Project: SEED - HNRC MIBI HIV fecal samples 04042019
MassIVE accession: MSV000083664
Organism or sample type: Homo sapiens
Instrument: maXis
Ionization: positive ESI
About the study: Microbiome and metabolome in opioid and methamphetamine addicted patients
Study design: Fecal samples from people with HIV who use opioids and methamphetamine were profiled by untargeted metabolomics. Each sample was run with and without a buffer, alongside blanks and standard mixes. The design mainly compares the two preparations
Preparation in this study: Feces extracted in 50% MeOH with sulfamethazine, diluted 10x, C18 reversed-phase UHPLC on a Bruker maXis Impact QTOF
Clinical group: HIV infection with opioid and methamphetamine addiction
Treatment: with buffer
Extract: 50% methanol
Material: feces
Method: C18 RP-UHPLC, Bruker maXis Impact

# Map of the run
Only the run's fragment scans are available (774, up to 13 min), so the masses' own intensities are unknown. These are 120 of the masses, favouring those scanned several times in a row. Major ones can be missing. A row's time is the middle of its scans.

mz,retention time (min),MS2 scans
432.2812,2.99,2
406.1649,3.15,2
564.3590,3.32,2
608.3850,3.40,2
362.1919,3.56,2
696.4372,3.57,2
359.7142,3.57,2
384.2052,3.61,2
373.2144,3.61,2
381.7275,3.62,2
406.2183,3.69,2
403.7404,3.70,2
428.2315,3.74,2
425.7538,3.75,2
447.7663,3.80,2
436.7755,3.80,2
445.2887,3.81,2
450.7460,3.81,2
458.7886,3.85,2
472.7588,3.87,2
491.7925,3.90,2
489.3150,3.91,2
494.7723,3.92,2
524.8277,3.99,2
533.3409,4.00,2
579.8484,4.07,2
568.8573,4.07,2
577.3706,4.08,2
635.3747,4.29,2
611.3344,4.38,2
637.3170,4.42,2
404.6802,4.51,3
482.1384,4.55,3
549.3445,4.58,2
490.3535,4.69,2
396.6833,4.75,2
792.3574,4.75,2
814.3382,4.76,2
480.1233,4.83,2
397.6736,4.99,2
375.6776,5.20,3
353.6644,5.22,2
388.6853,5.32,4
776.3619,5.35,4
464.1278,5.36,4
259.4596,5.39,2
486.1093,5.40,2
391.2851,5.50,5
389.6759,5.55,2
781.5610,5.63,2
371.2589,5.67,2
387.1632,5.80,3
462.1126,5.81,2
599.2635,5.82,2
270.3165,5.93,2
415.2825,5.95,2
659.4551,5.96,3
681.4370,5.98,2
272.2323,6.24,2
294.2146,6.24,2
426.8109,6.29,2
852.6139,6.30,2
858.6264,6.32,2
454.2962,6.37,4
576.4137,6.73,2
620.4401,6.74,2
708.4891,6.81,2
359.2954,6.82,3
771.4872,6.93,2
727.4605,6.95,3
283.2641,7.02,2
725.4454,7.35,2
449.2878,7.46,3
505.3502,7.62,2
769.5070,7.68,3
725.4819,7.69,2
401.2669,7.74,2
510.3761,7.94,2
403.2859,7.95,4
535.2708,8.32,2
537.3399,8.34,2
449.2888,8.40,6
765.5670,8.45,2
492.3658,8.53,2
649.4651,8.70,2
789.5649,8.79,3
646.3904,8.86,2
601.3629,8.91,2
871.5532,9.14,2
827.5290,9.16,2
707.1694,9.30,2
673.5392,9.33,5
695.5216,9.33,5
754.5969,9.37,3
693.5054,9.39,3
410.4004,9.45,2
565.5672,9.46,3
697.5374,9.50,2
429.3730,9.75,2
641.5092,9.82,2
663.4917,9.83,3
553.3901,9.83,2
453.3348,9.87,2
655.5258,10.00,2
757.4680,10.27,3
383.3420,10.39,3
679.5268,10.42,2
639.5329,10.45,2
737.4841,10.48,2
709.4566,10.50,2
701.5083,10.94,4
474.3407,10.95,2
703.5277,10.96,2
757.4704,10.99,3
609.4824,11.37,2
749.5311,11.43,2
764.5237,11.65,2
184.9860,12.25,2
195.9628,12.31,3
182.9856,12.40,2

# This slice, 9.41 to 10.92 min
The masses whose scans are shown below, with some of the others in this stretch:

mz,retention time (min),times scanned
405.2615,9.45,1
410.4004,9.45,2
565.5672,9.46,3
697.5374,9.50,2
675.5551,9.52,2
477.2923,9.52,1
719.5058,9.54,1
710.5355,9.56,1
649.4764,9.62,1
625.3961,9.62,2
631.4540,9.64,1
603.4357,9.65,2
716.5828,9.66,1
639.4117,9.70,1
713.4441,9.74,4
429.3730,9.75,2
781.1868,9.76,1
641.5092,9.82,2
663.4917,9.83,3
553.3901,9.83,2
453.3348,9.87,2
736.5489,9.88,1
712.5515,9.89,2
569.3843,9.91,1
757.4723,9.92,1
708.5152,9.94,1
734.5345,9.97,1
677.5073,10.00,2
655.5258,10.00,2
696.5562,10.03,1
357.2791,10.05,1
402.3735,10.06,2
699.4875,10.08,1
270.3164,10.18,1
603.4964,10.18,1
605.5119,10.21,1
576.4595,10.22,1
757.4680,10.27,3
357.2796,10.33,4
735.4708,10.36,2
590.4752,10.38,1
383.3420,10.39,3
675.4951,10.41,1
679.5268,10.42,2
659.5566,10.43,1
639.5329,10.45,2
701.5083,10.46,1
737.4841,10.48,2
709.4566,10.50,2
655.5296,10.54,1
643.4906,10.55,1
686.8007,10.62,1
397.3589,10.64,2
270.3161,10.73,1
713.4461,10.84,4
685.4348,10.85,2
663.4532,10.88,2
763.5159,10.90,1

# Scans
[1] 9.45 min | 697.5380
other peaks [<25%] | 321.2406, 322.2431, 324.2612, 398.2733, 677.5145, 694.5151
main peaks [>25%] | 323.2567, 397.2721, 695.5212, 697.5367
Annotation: Ion C42H74NaO6+, likely [M+Na]+ of C42H74O6; structure open. Confidence 0.77. Likely class: Steroids and steroid derivatives.
Fragment ions: 697.5367: C42H74NaO6+ precursor | 397.2721: C24H38NaO3+ | 323.2567: C18H36NaO3+ | 321.2406: C18H34NaO3+
Structure candidates for C42H74O6 [M+Na]+, most likely first: CCCCCCC(O)CCCCCCCCCCC(=O)OC1CCC2(C)C(CCC3C2CC(O)C2(C)C(C(C)CCC(=O)O)CCC32)C1 (in silico) (0.14) | CCCCCCC(O)CCCCCCCCCCC(=O)OC1CCC2(C)C(C1)CC(O)C1C2CCC2(C)C(C(C)CCC(=O)O)CCC12 (in silico) (0.04) | other (0.82)

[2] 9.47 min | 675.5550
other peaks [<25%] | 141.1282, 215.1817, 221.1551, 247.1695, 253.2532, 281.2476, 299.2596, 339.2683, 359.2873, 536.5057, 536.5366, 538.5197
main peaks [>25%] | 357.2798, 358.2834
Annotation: Elutes with scan 1, and together they fit one molecule, C42H74O6, as [M+Na]+ there and [M+H]+ here. That would make the ion C42H75O6+.
Fragment ions: 357.2798: C24H37O2+ | 339.2683: C24H35O+ | 299.2596: C18H35O3+ | 281.2476: C18H33O2+ | 253.2532: C17H33O+ | 247.1695: C16H23O2+ | 221.1551: C14H21O2+ | 141.1282: C9H17O+
Structure candidates for C42H74O6 [M+H]+, most likely first: CCCCCCC(O)CCCCCCCCCCC(=O)OC1CCC2(C)C(CCC3C2CC(O)C2(C)C(C(C)CCC(=O)O)CCC32)C1 (in silico) (0.06) | CCCCCCC(O)CCCCCCCCCCC(=O)OC1CCC2(C)C(C1)CC(O)C1C2CCC2(C)C(C(C)CCC(=O)O)CCC12 (in silico) (0.04) | other (0.90)

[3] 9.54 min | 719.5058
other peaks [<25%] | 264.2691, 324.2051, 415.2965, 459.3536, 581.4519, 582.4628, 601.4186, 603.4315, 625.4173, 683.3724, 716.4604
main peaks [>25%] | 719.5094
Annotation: Ion formula probably C40H72NaO9+. Another ion of the same compound would help confirm this.

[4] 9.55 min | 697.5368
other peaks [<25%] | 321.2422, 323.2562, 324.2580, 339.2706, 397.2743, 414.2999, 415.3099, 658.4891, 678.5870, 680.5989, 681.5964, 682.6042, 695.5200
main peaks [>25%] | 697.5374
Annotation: Ion C42H74NaO6+, likely [M+Na]+ of C42H74O6; structure open. Confidence 0.75. Likely class: Steroids and steroid derivatives. A better scan would help confirm this.
Fragment ions: 697.5374: C42H74NaO6+ precursor | 397.2743: C24H38NaO3+ | 339.2706: C24H35O+ | 323.2562: C18H36NaO3+
Structure candidates for C42H74O6 [M+Na]+, most likely first: CCCCCCC(O)CCCCCCCCCCC(=O)OC1CCC2(C)C(CCC3C2CC(O)C2(C)C(C(C)CCC(=O)O)CCC32)C1 (in silico) (0.10) | CCCCCCC(O)CCCCCCCCCCC(=O)OC1CCC2(C)C(C1)CC(O)C1C2CCC2(C)C(C(C)CCC(=O)O)CCC12 (in silico) (0.03) | other (0.87)

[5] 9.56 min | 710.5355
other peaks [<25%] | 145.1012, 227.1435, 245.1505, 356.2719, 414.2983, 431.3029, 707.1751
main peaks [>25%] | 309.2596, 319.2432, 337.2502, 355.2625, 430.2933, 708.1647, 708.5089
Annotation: Ion C44H72NO6+, likely [M+H]+ of C44H71NO6; structure open.

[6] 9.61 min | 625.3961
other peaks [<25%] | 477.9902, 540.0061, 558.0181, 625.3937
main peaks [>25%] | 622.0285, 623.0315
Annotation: Ion formula probably C34H57O10+. The call may need more than this one scan. Much of the strong signal is not assigned to this ion.

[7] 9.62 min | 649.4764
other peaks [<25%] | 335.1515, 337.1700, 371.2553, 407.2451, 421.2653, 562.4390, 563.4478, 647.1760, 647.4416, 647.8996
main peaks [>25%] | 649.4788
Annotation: Ion formula C35H66N2NaO7+; adduct and structure open. A better scan would help confirm this.

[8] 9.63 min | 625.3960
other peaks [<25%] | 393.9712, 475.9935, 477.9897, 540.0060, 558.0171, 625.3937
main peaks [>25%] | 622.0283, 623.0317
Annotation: Ion formula probably C34H57O10+. The call may need more than this one scan. Much of the strong signal is not assigned to this ion.

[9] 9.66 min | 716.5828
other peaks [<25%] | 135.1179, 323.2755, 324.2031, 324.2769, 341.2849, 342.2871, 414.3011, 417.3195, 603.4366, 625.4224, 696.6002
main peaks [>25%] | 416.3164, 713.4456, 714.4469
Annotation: Ion formula probably C44H78NO6+. A better scan would help confirm this. Much of the strong signal is not assigned to this ion.

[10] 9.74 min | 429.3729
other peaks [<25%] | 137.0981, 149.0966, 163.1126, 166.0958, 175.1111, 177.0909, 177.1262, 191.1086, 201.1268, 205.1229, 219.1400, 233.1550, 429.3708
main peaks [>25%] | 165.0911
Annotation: Ion C29H49O2+, likely [M+H]+ of C29H48O2; structure open. A better scan would help confirm this. Confidence 0.83.
Fragment ions: 429.3708: C29H49O2+ precursor | 233.1550: C15H21O2+ | 205.1229: C13H17O2+ | 177.0909: C11H13O2+ | 165.0911: C10H13O2+ | 163.1126: C11H15O+ | 149.0966: C10H13O+
Structure candidates for C29H48O2 [M+H]+, most likely first: Cc1c(C)c2c(c(C)c1O)CCC(C)(C=CCC(C)CCCC(C)CCCC(C)C)O2 (0.20) | Cc1c(C)c2c(c(C)c1O)CCC(C)(CCCC(C)CCCC(C)CCC1CC1C)O2 (0.03) | C=C(C)C(CCC(C)CCCC(C)C)CCC1(C)CCc2c(C)c(O)c(C)c(C)c2O1 (0.03) | other (0.74)

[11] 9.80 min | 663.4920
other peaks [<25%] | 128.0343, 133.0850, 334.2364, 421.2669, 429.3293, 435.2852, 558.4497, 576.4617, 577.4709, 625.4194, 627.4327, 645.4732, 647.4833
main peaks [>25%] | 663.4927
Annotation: Tentatively Topostin D (D640), CCCCCCCCCCCCCC(CC(=O)NCC(=O)NC(CO)C(=O)O)OC(=O)CCCCCCCCCCCC(C)C or a related isomer (C36H68N2O7, [M+Na]+). Confidence 0.52.
Fragment ions: 663.4927: C36H68N2NaO7+ precursor | 558.4497: C33H61NNaO4+ | 435.2852: C22H40N2NaO5+ | 421.2669: C21H38N2NaO5+ | 334.2364: C18H33NNaO3+ | 128.0343: C5H6NO3+

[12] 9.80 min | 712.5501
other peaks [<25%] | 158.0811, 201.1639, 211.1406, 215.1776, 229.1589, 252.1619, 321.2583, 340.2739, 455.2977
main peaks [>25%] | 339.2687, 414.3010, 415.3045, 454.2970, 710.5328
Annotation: Tentatively CCCCCC=CCC=CCCCCCCCC(=O)OC1CCC2(C)C(CCC3C2CC(O)C2(C)C(C(C)CCC(=O)NCC(=O)O)CCC32)C1 or a related isomer (C44H73NO6, [M+H]+). Confidence 0.56.
Fragment ions: 454.2970: C28H40NO4+ | 414.3010: C26H40NO3+ | 339.2687: C24H35O+ | 321.2583: C24H33+ | 229.1589: C16H21O+ | 201.1639: C15H21+ | 158.0811: C7H12NO3+

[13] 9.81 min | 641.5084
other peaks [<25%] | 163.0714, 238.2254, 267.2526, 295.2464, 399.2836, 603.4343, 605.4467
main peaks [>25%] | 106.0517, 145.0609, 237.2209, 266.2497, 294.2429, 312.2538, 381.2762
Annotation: Elutes with scan 11, and together they fit one molecule, C36H68N2O7, as [M+Na]+ there and [M+H]+ here. The ion is then C36H69N2O7+.

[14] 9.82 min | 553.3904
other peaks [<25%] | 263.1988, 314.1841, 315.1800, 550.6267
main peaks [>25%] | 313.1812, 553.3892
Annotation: Ion C30H58NaO5S+, likely [M+Na]+ of C30H58O5S; structure open. Confidence 0.71.
Fragment ions: 553.3892: C30H58NaO5S+ precursor | 313.1812: C15H30NaO3S+ | 263.1988: C15H28NaO2+
Structure candidates for C30H58O5S [M+Na]+, most likely first: Didodecyl 3,3'-sulphinylbispropionate, CCCCCCCCCCCCOC(=O)CC[S+]([O-])CCC(=O)OCCCCCCCCCCCC (0.37) | other (0.63)

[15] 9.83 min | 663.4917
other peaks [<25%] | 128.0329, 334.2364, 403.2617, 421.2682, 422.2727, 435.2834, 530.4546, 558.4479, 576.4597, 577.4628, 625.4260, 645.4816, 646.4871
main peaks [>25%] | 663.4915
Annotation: Tentatively Topostin D (D640), CCCCCCCCCCCCCC(CC(=O)NCC(=O)NC(CO)C(=O)O)OC(=O)CCCCCCCCCCCC(C)C or a related isomer (C36H68N2O7, [M+Na]+). Confidence 0.53. Likely class: Carboxylic acids and derivatives.
Fragment ions: 663.4915: C36H68N2NaO7+ precursor | 645.4816: C36H66N2NaO6+ (H2O lost) | 576.4597: C33H63NNaO5+ (C3H5NO2 lost) | 530.4546: C32H61NNaO3+ | 435.2834: C22H40N2NaO5+ | 421.2682: C21H38N2NaO5+ | 334.2364: C18H33NNaO3+ | 128.0329: C3H7NNaO3+

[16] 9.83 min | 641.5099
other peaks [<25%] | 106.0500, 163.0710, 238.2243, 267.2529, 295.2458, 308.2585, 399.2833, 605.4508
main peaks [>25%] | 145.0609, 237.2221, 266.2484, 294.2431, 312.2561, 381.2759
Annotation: Comes out with scan 11, and the two masses fit one molecule, C36H68N2O7, as [M+Na]+ there and [M+H]+ here. That would make the ion C36H69N2O7+.
Fragment ions: 381.2759: C21H37N2O4+ | 312.2561: C21H32N2+• | 308.2585: C19H34NO2+ | 294.2431: C18H32NO2+ | 266.2484: C17H32NO+ | 237.2221: C16H29O+ | 163.0710: C5H11N2O4+ | 145.0609: C5H9N2O3+ | 106.0500: C3H8NO3+
Structure candidates for C36H68N2O7 [M+H]+, most likely first: Topostin D (D640), CCCCCCCCCCCCCC(CC(=O)NCC(=O)NC(CO)C(=O)O)OC(=O)CCCCCCCCCCCC(C)C (0.21) | CC(C)CCCCCCCCCCCC(=O)OC(CCCCCCCCCCC(C)C)CC(=O)NCC(=O)NC(CO)C(=O)O (0.20) | NAGlySer 15:0/16:0, CCCCCCCCCCCCCCC(=O)OC(CCCCCCCC)CCCCCCC(=O)NCC(=O)NC(CO)C(=O)O (0.13) | other (0.46)

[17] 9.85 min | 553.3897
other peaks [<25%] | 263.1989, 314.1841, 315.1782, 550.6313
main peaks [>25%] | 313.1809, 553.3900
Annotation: Ion C30H58NaO5S+, likely [M+Na]+ of C30H58O5S; structure open. Confidence 0.71.
Fragment ions: 553.3900: C30H58NaO5S+ precursor | 313.1809: C15H30NaO3S+ | 263.1989: C15H28NaO2+
Structure candidates for C30H58O5S [M+Na]+, most likely first: Didodecyl 3,3'-sulphinylbispropionate, CCCCCCCCCCCCOC(=O)CC[S+]([O-])CCC(=O)OCCCCCCCCCCCC (0.37) | other (0.63)

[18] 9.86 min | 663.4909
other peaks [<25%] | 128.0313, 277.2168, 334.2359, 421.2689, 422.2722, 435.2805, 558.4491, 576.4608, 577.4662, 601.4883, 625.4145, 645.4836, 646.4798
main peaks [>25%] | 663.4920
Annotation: Tentatively Topostin D (D640), CCCCCCCCCCCCCC(CC(=O)NCC(=O)NC(CO)C(=O)O)OC(=O)CCCCCCCCCCCC(C)C or a related isomer (C36H68N2O7, [M+Na]+). Confidence 0.52. Likely class: Carboxylic acids and derivatives.
Fragment ions: 663.4920: C36H68N2NaO7+ precursor | 645.4836: C36H66N2NaO6+ (H2O lost) | 576.4608: C33H63NNaO5+ (C3H5NO2 lost) | 558.4491: C33H61NNaO4+ | 421.2689: C21H38N2NaO5+ | 334.2359: C18H33NNaO3+ | 277.2168: C18H29O2+ | 128.0313: C3H7NNaO3+

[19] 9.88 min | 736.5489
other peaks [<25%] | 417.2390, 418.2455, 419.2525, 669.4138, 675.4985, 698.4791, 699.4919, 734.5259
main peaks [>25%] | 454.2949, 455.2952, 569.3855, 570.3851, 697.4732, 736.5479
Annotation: Ion C44H75NNaO6+, likely [M+Na]+ of C44H75NO6; structure open. Confidence 0.90. Likely class: Steroids and steroid derivatives. A better scan would help confirm this.
Fragment ions: 736.5479: C44H75NNaO6+ precursor | 675.4985: C42H68NaO5+ (C2H7NO lost)
Structure candidates for C44H75NO6 [M+Na]+, most likely first: CCCCCCCCC=CCCCCCCCC(=O)OC1CCC2(C)C(CCC3C2CC(O)C2(C)C(C(C)CCC(=O)NCC(=O)O)CCC32)C1 (in silico) (0.07) | CCCCCCCCC=CCCCCCCCC(=O)OC1CC2C(CCC3CC(O)CCC32C)C2CCC(C(C)CCC(=O)NCC(=O)O)C12C (in silico) (0.04) | other (0.89)

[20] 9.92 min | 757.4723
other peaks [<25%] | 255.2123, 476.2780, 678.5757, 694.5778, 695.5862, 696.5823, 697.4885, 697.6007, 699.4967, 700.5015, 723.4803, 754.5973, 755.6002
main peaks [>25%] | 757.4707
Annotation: Ion formula probably C38H70NaO13+. Another ion of the same compound would help confirm this.

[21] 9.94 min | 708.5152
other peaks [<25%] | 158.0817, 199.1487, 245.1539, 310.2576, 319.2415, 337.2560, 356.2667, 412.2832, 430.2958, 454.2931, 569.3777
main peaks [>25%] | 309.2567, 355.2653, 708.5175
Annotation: Ion formula probably C42H71NNaO6+. Another ion of the same compound would help confirm this. Confidence 0.63.
Fragment ions: 708.5175: C42H71NNaO6+ precursor | 454.2931: C26H41NNaO4+ | 412.2832: C24H39NNaO3+ | 355.2653: C24H35O2+ | 245.1539: C16H21O2+ | 199.1487: C15H19+ | 158.0817: C7H12NO3+

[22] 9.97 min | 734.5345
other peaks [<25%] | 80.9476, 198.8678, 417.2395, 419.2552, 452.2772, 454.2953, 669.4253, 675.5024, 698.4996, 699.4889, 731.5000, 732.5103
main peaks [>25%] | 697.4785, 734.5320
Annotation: Comes out with scan 12, and together they fit one molecule, C44H73NO6, as [M+H]+ there and [M+Na]+ here. That would make the ion C44H73NNaO6+.

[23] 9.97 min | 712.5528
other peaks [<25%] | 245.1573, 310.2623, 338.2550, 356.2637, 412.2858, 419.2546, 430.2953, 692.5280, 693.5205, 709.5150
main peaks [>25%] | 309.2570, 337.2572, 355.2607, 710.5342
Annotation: Ion formula probably C44H74NO6+. A better scan would help confirm this.

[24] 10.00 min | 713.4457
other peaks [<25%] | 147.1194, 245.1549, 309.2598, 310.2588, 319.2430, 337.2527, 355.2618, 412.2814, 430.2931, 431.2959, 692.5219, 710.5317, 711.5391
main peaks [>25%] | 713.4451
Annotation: Ion C36H66NaO12+, likely [M+Na]+ of C36H66O12; structure open. Another ion of the same compound would help confirm this. Confidence 0.91.
Fragment ions: 713.4451: C36H66NaO12+ precursor | 355.2618: C22H36NaO2+ | 319.2430: C24H31+ | 309.2598: C23H33+ | 245.1549: C16H21O2+

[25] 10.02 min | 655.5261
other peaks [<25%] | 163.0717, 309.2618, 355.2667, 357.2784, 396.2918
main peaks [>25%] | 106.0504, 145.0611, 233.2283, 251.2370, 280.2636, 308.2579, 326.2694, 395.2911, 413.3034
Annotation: Ion C37H71N2O7+, likely [M+H]+ of C37H70N2O7; structure open. Confidence 0.99. Likely class: Carboxylic acids and derivatives.
Fragment ions: 413.3034: C22H41N2O5+ | 395.2911: C22H39N2O4+ | 357.2784: C24H37O2+ | 326.2694: C19H36NO3+ | 280.2636: C18H34NO+ | 251.2370: C17H31O+ | 233.2283: C17H29+ | 163.0717: C5H11N2O4+ | 145.0611: C5H9N2O3+ | 106.0504: C3H8NO3+
Structure candidates for C37H70N2O7 [M+H]+, most likely first: CC(C)CCCCCCCCCCCC(=O)OC(CCCCCCCCCCCC(C)C)CC(=O)NCC(=O)NC(CO)C(=O)O (0.49) | NAGlySer 15:0/17:0, CCCCCCCCCCCCCCC(=O)OC(CCCCCCCC)CCCCCCCC(=O)NCC(=O)NC(CO)C(=O)O (0.05) | other (0.46)

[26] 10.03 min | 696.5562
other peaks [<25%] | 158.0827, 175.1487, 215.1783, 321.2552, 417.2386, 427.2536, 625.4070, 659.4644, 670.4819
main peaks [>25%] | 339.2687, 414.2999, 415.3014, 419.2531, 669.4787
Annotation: Ion formula probably C44H74NO5+. A better scan would help confirm this.

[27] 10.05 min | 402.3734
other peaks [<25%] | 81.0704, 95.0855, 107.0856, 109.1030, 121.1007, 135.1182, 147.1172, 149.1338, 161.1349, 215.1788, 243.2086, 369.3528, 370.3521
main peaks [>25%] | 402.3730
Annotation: Ion formula probably C27H48NO+. A better scan would help confirm this.

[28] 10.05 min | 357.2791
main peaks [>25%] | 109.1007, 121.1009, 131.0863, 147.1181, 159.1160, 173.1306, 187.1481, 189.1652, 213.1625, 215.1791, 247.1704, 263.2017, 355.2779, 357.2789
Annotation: Ion formula probably C24H37O2+. Confidence 0.88.
Fragment ions: 357.2789: C24H37O2+ precursor | 263.2017: C17H27O2+ (C7H10 lost) | 247.1704: C16H23O2+ | 189.1652: C14H21+ | 187.1481: C14H19+ | 147.1181: C11H15+ | 131.0863: C10H11+ | 121.1009: C9H13+ | 109.1007: C8H13+

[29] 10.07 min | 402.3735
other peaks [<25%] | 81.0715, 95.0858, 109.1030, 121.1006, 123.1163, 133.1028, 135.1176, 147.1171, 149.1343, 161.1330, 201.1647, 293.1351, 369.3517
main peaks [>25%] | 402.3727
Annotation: Ion C27H48NO+, likely [M+H]+ of C27H47NO; structure open. Confidence 0.80. Likely class: Steroids and steroid derivatives.
Fragment ions: 402.3727: C27H48NO+ precursor | 201.1647: C15H21+ | 161.1330: C12H17+ | 147.1171: C11H15+ | 135.1176: C10H15+ | 123.1163: C9H15+ | 95.0858: C7H11+
Structure candidates for C27H47NO [M+H]+, most likely first: CC(C)CCCC(C)C1CCC2C3CC=C4CC(NO)CCC4(C)C3CCC12C (0.28) | CNC(C)CCCC(C)C1CCC2C3CC=C4CC(O)CCC4(C)C3CCC12C (0.06) | CC(C)CCCC(C)C1CCC2C3CC=C4CC(ON)CCC4(C)C3CCC12C (0.05) | CC(C)CCCC(C)C1CCC2C3CC(=NO)C4CCCCC4(C)C3CCC12C (0.04) | other (0.57)

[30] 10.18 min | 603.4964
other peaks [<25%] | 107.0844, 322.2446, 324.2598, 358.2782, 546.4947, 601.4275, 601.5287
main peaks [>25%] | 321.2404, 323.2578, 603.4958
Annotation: Ion formula probably C36H68NaO5+. Confidence 0.80.
Fragment ions: 603.4958: C36H68NaO5+ precursor | 321.2404: C18H34NaO3+
Structure candidates for C36H68O5 [M+Na]+, most likely first: [(Z,12R)-12-hydroxyoctadec-9-enoyl] 12-hydroxyoctadecanoate, CCCCCCC(O)CC=CCCCCCCCC(=O)OC(=O)CCCCCCCCCCC(O)CCCCCC (0.17) | 12-(12-hydroxyoctadecanoyloxy)octadec-9-enoic acid, CCCCCCC(O)CCCCCCCCCCC(=O)OC(CC=CCCCCCCCC(=O)O)CCCCCC (0.09) | other (0.74)

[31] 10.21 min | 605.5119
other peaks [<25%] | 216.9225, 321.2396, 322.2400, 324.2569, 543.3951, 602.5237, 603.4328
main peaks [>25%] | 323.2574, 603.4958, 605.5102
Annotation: Ion C36H70NaO5+, likely [M+Na]+ of C36H70O5; structure open. Confidence 0.87. Likely class: Fatty Acyls. Another ion of the same compound would help confirm this.
Fragment ions: 605.5102: C36H70NaO5+ precursor | 323.2574: C18H36NaO3+ | 321.2396: C18H34NaO3+

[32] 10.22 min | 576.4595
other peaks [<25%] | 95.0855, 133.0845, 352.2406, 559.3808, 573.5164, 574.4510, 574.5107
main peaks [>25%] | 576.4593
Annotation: Ion formula probably C33H63NNaO5+. A better scan would help confirm this.

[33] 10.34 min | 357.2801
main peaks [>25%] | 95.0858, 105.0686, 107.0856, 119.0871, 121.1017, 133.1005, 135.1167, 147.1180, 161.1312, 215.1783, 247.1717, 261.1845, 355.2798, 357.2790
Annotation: Ion formula C24H37O2+; adduct and structure open.

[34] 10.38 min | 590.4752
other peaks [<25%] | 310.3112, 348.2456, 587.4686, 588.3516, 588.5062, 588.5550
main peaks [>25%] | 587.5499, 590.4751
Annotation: Ion formula probably C34H65NNaO5+. A better scan would help confirm this.

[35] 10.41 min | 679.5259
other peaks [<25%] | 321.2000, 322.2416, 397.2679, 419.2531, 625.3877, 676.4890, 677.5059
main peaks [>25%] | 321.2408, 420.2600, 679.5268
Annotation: Ion formula probably C42H72NaO5+. A better scan would help confirm this.

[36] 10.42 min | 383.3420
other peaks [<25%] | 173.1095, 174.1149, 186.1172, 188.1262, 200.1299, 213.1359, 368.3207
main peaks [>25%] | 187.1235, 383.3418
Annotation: Ion formula probably C26H43N2+. A better scan would help confirm this. Confidence 0.81.
Fragment ions: 383.3418: C26H43N2+ precursor | 368.3207: C25H40N2+• | 187.1235: C12H15N2+

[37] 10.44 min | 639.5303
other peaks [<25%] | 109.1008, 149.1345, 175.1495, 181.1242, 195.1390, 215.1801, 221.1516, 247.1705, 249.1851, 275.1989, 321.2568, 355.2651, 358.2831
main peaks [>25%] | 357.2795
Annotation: By mass alone: 109.1008 C8H13+. No confident formula. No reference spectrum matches.

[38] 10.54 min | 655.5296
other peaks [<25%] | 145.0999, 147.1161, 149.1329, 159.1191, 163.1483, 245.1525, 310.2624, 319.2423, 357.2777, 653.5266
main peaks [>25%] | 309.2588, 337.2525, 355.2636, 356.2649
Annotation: Ion C42H71O5+, likely [M+H]+ of C42H70O5; structure open. Confidence 0.95. Likely class: Steroids and steroid derivatives.
Fragment ions: 355.2636: C24H35O2+ | 337.2525: C24H33O+ | 319.2423: C24H31+ | 309.2588: C23H33+ | 163.1483: C12H19+ | 149.1329: C11H17+
Structure candidates for C42H70O5 [M+H]+, most likely first: 12-keto lithocholic acid-oleic acid, CCCCCCCCC=CCCCCCCCC(=O)OC1CCC2(C)C(CCC3C2CC(=O)C2(C)C(C(C)CCC(=O)O)CCC32)C1 (in silico) (0.19) | other (0.81)

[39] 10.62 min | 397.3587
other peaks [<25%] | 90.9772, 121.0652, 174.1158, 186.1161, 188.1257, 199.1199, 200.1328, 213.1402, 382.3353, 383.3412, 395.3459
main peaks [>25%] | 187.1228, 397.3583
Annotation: Tentative formulas, best first: C27H45N2+, score 0.51. If right, neutral C27H44N2, [M+H]+. If C27H45N2+: fragment formulas: 213.1402 C14H17N2+, 187.1228 C12H15N2+. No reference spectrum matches.

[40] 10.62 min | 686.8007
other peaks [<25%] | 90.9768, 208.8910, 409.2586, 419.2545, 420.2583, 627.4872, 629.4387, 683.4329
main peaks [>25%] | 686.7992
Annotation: Likely inorganic or metal-containing ion. A better scan would help confirm this. Confidence 0.76.

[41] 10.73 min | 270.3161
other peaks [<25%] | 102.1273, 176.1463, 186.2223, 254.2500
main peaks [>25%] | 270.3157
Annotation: Ion formula C18H40N+; adduct and structure open. Confidence 0.98. Likely class: Organonitrogen compounds. A better scan would help confirm this.
Fragment ions: 270.3157: C18H40N+ precursor | 186.2223: C12H28N+ (C6H12 lost) | 102.1273: C6H16N+

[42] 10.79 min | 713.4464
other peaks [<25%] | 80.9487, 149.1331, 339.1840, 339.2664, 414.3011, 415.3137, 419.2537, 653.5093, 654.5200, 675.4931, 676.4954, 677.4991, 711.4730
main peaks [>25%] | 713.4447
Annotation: Ion formula probably C37H62N4NaO8+. A better scan would help confirm this.

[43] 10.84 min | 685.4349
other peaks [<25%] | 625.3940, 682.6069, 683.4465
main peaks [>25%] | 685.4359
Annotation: Ion formula probably C42H63NaO4P+. Another ion of the same compound would help confirm this.

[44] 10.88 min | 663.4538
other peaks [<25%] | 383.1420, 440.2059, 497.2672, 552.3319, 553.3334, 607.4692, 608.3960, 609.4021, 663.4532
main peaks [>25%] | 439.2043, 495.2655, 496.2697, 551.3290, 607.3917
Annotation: Neutral formula C42H63O4P ([M+H]+); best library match Tris(2,4-di-tert-butylphenyl)phosphate, SMILES CC(C)(C)c1ccc(OP(=O)(Oc2ccc(C(C)(C)C)cc2C(C)(C)C)Oc2ccc(C(C)(C)C)cc2C(C)(C)C)c(C(C)(C)C)c1. Compound class: Organic phosphoric acids and derivatives.
Fragment ions: 663.4532: C42H64O4P+ precursor | 607.3917: C38H56O4P+ (C4H8 lost) | 551.3290: C34H48O4P+ | 495.2655: C30H40O4P+ | 439.2043: C26H32O4P+ | 383.1420: C22H24O4P+

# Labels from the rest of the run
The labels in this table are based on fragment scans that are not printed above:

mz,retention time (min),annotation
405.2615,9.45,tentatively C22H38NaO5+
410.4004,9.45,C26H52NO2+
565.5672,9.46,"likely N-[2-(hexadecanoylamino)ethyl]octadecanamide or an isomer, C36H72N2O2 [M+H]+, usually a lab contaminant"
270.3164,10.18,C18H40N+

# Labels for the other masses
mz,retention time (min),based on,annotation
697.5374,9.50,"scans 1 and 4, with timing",probably [M+Na]+ of the molecule that gives 675.5551 (C42H74O6)
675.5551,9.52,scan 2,probably C42H74O6 [M+H]+
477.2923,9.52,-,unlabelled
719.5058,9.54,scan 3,tentatively C40H72NaO9+
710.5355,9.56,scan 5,probably C44H71NO6 [M+H]+
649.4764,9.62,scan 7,probably C35H66N2NaO7+
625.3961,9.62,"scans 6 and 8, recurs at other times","tentatively C34H57O10+ (the spectrum may be mixed) (perhaps background, or a peak's tail)"
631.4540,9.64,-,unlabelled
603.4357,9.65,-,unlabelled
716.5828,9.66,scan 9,tentatively C44H78NO6+ (the spectrum may be mixed)
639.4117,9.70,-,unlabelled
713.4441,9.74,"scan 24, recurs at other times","probably C36H66O12 [M+Na]+ (perhaps background, or a peak's tail)"
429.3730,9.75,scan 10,probably C29H48O2 [M+H]+
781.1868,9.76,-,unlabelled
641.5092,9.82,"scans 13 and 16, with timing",probably [M+H]+ of the molecule that gives 663.4917 (tentatively Topostin D (D640) or an isomer)
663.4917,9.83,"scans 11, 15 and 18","tentatively Topostin D (D640) or an isomer, C36H68N2O7 [M+Na]+"
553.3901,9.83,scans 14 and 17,probably C30H58O5S [M+Na]+
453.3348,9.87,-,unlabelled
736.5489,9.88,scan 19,probably C44H75NO6 [M+Na]+
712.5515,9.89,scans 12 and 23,"tentatively CCCCCC=CCC=CCCCCCCCC(=O)OC1CCC2(C)C(CCC3C2CC(O)C2(C)C(C(C)CCC(=O)NCC(=O)O)CCC32)C1 or an isomer, C44H73NO6 [M+H]+"
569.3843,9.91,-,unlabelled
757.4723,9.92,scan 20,tentatively C38H70NaO13+
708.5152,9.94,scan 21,tentatively C42H71NNaO6+
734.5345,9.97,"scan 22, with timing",probably [M+Na]+ of the molecule that gives 712.5515 (C44H73NO6)
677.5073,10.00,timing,probably [M+Na]+ of the molecule that gives 655.5258 (C37H70N2O7)
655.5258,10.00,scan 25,probably C37H70N2O7 [M+H]+
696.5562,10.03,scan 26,tentatively C44H74NO5+
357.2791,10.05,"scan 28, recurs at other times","tentatively C24H37O2+ (perhaps background, or a peak's tail)"
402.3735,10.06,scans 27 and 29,probably C27H47NO [M+H]+
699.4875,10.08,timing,probably [M+2Na-H]+ of the molecule that gives 655.5258 (C37H70N2O7)
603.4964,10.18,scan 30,tentatively C36H68NaO5+
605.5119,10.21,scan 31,probably C36H70O5 [M+Na]+
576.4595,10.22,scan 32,tentatively C33H63NNaO5+
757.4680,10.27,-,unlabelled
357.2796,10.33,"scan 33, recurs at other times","probably C24H37O2+ (perhaps background, or a peak's tail)"
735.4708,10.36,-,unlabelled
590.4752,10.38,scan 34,tentatively C34H65NNaO5+
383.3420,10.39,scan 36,tentatively C26H43N2+
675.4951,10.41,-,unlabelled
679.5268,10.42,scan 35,tentatively C42H72NaO5+
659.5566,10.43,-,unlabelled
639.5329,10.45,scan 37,unlabelled
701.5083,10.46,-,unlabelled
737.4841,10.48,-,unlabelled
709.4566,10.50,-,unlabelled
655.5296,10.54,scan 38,probably C42H70O5 [M+H]+
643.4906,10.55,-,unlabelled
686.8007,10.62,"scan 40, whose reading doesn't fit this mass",unlabelled
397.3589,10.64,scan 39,unlabelled
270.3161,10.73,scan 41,probably C18H40N+
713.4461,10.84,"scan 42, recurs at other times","tentatively C37H62N4NaO8+ (perhaps background, or a peak's tail)"
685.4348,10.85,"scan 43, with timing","probably [M+Na]+ of the molecule that gives 663.4532 (putatively Tris(2,4-di-tert-butylphenyl)phosphate), usually a lab contaminant"
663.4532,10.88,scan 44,"putatively Tris(2,4-di-tert-butylphenyl)phosphate, C42H63O4P [M+H]+, usually a lab contaminant"
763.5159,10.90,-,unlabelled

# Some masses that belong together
- At 9.52 min, 2 masses probably come from one molecule, C42H74O6: 675.5551 [M+H]+ and 697.5374 [M+Na]+.
- At 9.83 min, 2 masses probably come from one molecule, tentatively Topostin D (D640) or an isomer (C36H68N2O7): 663.4917 [M+Na]+ and 641.5092 [M+H]+.
- At 9.89 min, 2 masses probably come from one molecule, tentatively CCCCCC=CCC=CCCCCCCCC(=O)OC1CCC2(C)C(CCC3C2CC(O)C2(C)C(C(C)CCC(=O)NCC(=O)O)CCC32)C1 or an isomer (C44H73NO6): 712.5515 [M+H]+ and 734.5345 [M+Na]+.
- At 10.00 min, 3 masses probably come from one molecule, C37H70N2O7: 655.5258 [M+H]+, 677.5073 [M+Na]+ and 699.4875 [M+2Na-H]+.
- At 10.88 min, 2 masses probably come from one molecule, putatively Tris(2,4-di-tert-butylphenyl)phosphate (C42H63O4P), usually a lab contaminant: 663.4532 [M+H]+ and 685.4348 [M+Na]+.